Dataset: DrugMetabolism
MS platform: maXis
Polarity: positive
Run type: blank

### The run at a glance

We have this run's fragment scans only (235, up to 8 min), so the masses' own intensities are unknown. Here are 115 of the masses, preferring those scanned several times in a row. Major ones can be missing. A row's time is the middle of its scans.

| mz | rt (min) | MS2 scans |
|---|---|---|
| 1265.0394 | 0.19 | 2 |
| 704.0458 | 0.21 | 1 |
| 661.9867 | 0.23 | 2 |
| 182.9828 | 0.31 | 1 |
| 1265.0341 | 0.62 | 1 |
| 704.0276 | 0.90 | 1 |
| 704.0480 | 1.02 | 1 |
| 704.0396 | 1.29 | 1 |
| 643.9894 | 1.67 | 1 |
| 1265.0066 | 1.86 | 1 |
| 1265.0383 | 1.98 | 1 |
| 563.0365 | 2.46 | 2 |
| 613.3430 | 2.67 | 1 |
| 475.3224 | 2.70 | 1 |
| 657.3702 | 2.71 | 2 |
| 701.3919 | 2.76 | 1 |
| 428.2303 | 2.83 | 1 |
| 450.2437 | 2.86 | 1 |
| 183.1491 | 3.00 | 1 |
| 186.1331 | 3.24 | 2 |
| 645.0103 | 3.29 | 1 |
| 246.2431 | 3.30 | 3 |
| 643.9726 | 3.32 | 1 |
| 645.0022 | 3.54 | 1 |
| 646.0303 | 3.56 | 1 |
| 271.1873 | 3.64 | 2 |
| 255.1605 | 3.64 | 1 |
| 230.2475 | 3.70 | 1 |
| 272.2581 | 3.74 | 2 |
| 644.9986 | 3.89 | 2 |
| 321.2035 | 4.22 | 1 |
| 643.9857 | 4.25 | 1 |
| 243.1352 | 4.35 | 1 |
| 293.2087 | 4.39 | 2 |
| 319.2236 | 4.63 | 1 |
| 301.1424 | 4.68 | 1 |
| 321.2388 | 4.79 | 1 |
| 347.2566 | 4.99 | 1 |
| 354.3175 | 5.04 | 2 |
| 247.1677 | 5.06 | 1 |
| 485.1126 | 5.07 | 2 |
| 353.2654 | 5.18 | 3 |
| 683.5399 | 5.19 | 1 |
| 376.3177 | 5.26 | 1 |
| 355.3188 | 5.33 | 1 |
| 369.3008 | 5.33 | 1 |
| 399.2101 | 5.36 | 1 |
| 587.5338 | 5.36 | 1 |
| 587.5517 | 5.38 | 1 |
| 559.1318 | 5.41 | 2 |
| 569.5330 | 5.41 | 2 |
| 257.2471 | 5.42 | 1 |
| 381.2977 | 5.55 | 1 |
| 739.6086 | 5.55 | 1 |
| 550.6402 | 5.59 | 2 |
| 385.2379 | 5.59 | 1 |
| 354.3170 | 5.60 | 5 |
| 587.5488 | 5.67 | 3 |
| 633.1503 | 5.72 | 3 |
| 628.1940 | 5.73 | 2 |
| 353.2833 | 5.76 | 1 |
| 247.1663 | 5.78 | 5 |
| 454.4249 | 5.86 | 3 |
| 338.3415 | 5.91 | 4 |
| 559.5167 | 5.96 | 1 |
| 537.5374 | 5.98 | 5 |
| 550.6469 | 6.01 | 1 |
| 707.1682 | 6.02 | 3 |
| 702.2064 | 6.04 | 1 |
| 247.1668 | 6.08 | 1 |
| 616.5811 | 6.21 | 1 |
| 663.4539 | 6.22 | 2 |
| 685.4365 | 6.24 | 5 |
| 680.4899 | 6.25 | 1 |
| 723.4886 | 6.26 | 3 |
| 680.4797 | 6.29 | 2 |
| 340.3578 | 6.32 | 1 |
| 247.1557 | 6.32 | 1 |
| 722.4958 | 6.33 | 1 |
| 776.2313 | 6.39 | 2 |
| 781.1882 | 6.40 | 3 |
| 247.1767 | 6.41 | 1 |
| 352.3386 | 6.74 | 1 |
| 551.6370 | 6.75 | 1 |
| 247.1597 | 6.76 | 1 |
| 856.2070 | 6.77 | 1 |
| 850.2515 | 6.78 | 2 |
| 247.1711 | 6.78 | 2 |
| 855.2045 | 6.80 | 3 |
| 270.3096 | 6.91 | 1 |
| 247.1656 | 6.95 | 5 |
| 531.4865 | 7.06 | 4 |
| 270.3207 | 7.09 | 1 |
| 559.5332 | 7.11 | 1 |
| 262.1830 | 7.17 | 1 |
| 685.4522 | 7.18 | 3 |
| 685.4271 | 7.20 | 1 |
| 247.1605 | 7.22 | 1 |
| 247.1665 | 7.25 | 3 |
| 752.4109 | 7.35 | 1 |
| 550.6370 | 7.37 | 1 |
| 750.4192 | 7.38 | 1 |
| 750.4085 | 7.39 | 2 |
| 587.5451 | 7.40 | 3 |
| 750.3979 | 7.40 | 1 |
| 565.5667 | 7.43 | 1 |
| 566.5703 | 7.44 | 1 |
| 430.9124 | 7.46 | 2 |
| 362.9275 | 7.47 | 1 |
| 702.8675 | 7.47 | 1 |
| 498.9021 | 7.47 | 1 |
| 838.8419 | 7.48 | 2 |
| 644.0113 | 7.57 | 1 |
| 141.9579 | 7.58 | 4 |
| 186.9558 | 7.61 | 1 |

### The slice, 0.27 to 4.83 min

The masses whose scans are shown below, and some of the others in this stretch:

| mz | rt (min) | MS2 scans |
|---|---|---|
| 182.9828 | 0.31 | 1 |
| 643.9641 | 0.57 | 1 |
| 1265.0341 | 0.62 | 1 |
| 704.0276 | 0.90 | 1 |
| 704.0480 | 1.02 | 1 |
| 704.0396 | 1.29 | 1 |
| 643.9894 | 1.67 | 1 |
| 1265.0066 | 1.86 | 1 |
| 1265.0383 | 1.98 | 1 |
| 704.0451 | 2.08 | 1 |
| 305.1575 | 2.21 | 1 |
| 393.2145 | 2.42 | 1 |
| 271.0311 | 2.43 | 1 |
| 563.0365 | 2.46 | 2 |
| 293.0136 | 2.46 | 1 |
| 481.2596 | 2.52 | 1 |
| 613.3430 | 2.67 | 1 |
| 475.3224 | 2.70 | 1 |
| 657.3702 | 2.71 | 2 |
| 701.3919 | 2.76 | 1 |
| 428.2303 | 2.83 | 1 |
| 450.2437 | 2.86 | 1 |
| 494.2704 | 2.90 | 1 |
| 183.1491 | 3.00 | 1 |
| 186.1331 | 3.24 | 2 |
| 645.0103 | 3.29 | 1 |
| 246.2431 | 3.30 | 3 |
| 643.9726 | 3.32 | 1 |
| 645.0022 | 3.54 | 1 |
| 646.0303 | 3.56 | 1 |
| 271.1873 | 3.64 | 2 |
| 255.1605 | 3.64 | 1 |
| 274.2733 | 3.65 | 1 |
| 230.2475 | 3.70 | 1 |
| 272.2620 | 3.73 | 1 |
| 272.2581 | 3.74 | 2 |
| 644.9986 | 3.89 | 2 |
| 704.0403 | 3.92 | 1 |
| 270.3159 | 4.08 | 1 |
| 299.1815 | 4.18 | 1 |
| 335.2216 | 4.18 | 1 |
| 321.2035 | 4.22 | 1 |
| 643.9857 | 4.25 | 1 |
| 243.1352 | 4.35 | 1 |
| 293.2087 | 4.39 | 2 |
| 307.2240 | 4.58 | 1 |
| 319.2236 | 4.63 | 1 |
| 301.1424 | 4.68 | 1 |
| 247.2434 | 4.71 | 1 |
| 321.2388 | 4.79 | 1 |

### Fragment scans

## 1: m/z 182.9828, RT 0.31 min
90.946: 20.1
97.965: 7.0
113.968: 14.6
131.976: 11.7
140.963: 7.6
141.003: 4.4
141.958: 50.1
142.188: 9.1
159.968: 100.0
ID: Likely inorganic or metal-containing ion. Estimated probability 0.80.

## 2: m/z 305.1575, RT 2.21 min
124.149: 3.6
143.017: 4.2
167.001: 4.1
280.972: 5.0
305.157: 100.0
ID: The ion is C12H26NaO7+. This ion alone may not settle the call.

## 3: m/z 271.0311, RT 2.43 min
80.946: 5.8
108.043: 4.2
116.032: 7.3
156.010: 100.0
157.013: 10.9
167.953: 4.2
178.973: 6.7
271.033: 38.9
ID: sulfamethizole, Cc1nnc(NS(=O)(=O)c2ccc(N)cc2)s1; C9H10N4O2S2, [M+H]+. No standard was run. Estimated probability 0.91. Likely class: Benzene and substituted derivatives.
Candidates for C9H10N4O2S2 [M+H]+, with the chance of each: sulfamethizole, Cc1nnc(NS(=O)(=O)c2ccc(N)cc2)s1 0.91 | none of these 0.09

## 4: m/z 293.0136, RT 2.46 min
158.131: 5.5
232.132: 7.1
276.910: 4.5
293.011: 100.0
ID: Elutes with scan 3, and the two masses fit one molecule, C9H10N4O2S2, as [M+H]+ there and [M+Na]+ here. That would make the ion C9H10N4NaO2S2+.

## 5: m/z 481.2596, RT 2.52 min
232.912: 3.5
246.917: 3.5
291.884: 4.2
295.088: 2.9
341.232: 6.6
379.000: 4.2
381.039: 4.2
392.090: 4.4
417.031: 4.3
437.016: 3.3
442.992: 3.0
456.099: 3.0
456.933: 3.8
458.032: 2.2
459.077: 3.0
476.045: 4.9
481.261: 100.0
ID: The ion is C20H42NaO11+. This ion alone may not settle the call.

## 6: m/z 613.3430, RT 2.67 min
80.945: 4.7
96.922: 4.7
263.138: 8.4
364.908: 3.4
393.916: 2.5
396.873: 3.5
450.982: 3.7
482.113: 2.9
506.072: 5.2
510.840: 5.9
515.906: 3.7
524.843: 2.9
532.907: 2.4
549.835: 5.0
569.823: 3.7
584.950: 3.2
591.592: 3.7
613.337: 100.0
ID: Ion formula probably C26H54NaO14+. This ion alone may not settle the call.

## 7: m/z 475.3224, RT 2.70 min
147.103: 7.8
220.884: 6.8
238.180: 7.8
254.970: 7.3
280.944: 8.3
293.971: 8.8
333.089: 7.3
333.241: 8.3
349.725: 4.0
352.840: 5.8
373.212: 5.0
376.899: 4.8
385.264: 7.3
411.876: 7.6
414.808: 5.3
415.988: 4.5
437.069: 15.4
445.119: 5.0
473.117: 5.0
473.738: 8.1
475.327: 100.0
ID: Ion formula probably C24H44N4NaO4+. This ion alone may not settle the call.

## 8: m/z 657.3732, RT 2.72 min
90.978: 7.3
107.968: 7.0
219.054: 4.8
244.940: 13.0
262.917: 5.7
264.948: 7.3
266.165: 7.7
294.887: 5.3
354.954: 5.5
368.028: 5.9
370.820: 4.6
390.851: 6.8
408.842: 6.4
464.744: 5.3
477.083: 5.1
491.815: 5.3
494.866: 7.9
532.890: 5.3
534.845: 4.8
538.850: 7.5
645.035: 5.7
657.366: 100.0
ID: Ion formula probably C28H58NaO15+. This ion alone may not settle the call.

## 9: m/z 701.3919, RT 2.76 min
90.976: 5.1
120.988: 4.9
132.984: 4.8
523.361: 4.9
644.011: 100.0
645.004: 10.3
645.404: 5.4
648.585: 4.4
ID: Ion formula probably C30H62NaO16+. This ion alone may not settle the call. Some main peaks are unassigned, so the spectrum may be mixed.

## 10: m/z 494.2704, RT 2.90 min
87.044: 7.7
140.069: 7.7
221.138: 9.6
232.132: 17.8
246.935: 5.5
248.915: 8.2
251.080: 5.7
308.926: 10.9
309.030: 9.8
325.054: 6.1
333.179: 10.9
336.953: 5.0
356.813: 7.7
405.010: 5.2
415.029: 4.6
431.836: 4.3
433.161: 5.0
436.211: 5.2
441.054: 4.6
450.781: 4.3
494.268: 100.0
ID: Ion formula probably C26H40NO8+. This ion alone may not settle the call.

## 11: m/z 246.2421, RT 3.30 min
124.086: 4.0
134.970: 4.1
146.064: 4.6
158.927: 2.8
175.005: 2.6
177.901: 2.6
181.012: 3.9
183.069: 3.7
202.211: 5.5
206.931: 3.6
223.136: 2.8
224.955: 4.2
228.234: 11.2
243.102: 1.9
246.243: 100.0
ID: The ion is C14H32NO2+. This scan alone may not settle the call.

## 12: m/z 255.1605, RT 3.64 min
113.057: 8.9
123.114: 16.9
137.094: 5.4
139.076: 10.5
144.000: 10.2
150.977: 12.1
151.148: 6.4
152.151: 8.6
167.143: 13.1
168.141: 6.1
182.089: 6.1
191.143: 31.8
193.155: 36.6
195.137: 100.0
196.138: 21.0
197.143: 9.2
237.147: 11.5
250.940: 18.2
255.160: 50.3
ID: Likely formula C14H22O4 ([M+H]+, ion C14H23O4+). This scan alone may not settle the call. Estimated probability 0.85.

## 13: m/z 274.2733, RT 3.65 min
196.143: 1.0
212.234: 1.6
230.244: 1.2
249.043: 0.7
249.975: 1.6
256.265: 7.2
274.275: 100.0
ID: The ion is C16H36NO2+. This scan alone may not settle the call. Estimated probability 0.94.

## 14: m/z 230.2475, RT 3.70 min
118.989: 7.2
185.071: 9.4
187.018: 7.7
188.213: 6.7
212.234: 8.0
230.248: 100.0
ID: Ion formula probably C14H32NO+.

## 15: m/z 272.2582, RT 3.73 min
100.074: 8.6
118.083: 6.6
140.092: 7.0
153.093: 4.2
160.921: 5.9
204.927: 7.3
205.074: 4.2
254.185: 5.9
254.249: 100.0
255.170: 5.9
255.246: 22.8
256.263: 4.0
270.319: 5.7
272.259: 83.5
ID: The ion is C16H34NO2+. This scan alone may not settle the call. Estimated probability 0.94.
Candidates for C16H33NO2 [M+H]+, with the chance of each: 3-dehydrohexadecasphinganine, CCCCCCCCCCCCCC(=O)C(N)CO 0.13 | 2-hydroxy-N-methylpentadecanamide, CCCCCCCCCCCCCC(O)C(=O)NC 0.03 | none of these 0.84

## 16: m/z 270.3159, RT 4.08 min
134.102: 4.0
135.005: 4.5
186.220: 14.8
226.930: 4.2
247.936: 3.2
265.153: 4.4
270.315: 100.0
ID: The ion is C18H40N+.

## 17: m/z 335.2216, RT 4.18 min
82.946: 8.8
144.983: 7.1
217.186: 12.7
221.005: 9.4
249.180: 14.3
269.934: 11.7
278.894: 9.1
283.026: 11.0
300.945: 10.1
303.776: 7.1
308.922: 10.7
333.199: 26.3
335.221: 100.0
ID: Ion formula probably C18H32NaO4+. This scan alone may not settle the call.

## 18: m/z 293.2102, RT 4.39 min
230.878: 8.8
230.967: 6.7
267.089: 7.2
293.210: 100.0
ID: The ion is C18H29O3+. This scan alone may not settle the call.

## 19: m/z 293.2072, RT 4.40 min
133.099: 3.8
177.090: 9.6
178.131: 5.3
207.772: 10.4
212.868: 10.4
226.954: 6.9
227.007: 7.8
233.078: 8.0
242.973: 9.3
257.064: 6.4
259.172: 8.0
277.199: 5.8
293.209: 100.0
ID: Ion formula probably C16H30NaO3+. This ion alone may not settle the call.

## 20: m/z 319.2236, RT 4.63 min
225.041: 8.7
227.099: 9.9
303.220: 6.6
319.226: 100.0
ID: Ion formula probably C20H31O3+. This scan alone may not settle the call.

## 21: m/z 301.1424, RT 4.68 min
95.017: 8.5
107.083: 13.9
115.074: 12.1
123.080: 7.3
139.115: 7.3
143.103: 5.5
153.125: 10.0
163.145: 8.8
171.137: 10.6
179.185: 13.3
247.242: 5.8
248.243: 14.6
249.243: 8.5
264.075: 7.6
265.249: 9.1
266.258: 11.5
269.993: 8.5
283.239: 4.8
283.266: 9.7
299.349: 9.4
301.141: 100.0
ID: Ion formula probably C16H22NaO4+. This scan alone may not settle the call.

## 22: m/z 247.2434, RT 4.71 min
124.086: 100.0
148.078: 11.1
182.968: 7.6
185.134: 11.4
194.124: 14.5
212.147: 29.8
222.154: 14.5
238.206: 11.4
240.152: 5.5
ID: Ion formula probably C18H31+. May be an in-source fragment. Some main peaks are unassigned, so the spectrum may be mixed.

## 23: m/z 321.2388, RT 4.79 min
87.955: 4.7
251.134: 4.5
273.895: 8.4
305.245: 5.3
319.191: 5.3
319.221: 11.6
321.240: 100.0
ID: Ion formula probably C20H33O3+. This scan alone may not settle the call.

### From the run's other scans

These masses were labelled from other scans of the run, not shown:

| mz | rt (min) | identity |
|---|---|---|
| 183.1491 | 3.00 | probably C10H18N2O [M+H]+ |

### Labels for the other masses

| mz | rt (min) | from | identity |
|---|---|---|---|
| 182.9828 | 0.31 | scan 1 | probably an inorganic or metal-containing ion |
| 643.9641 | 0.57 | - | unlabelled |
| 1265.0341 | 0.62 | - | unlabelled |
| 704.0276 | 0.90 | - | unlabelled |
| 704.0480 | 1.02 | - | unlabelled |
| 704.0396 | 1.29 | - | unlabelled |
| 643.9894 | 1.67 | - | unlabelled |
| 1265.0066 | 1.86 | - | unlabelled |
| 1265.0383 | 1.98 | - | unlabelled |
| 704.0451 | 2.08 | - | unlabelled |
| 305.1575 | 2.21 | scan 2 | probably C12H26NaO7+ |
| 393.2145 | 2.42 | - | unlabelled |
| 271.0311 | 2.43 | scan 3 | sulfamethizole, C9H10N4O2S2 [M+H]+, often an added standard |
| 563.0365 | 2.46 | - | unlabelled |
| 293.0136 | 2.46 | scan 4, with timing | probably [M+Na]+ of the molecule that gives 271.0311 (sulfamethizole), often an added standard |
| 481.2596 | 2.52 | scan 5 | probably C20H42NaO11+ |
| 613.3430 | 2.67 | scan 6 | tentatively C26H54NaO14+ |
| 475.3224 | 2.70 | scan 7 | tentatively C24H44N4NaO4+ |
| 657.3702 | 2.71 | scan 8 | tentatively C28H58NaO15+ |
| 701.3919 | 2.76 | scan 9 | tentatively C30H62NaO16+ (the spectrum may be mixed) |
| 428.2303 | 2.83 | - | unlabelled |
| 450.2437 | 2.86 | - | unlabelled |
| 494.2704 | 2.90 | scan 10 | tentatively C26H40NO8+ |
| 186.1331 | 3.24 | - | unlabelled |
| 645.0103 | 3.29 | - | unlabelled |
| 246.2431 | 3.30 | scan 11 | probably C14H32NO2+ |
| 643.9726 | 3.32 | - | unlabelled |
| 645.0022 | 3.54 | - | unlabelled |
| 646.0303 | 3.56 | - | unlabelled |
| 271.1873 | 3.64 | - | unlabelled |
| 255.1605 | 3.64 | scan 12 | probably C14H22O4 [M+H]+ |
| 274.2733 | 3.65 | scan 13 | probably C16H36NO2+ |
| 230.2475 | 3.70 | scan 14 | tentatively C14H32NO+ |
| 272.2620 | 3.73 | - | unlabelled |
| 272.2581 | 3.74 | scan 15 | probably C16H34NO2+ |
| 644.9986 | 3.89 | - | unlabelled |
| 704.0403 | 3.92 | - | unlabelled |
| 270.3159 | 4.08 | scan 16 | probably C18H40N+ |
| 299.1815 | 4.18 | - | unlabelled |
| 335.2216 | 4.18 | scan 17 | tentatively C18H32NaO4+ |
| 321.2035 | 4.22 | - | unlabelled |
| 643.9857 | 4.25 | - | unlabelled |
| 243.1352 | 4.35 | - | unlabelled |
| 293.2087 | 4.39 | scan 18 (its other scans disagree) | probably C18H29O3+ |
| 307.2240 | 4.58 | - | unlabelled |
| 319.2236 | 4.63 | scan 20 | tentatively C20H31O3+ |
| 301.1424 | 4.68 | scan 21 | tentatively C16H22NaO4+ |
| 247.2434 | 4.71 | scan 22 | tentatively C18H31+ (the spectrum may be mixed) |
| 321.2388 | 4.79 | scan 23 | tentatively C20H33O3+ |

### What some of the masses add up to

- At 2.43 min, 2 masses probably come from one molecule, sulfamethizole (C9H10N4O2S2), often an added standard: 271.0311 [M+H]+ and 293.0136 [M+Na]+.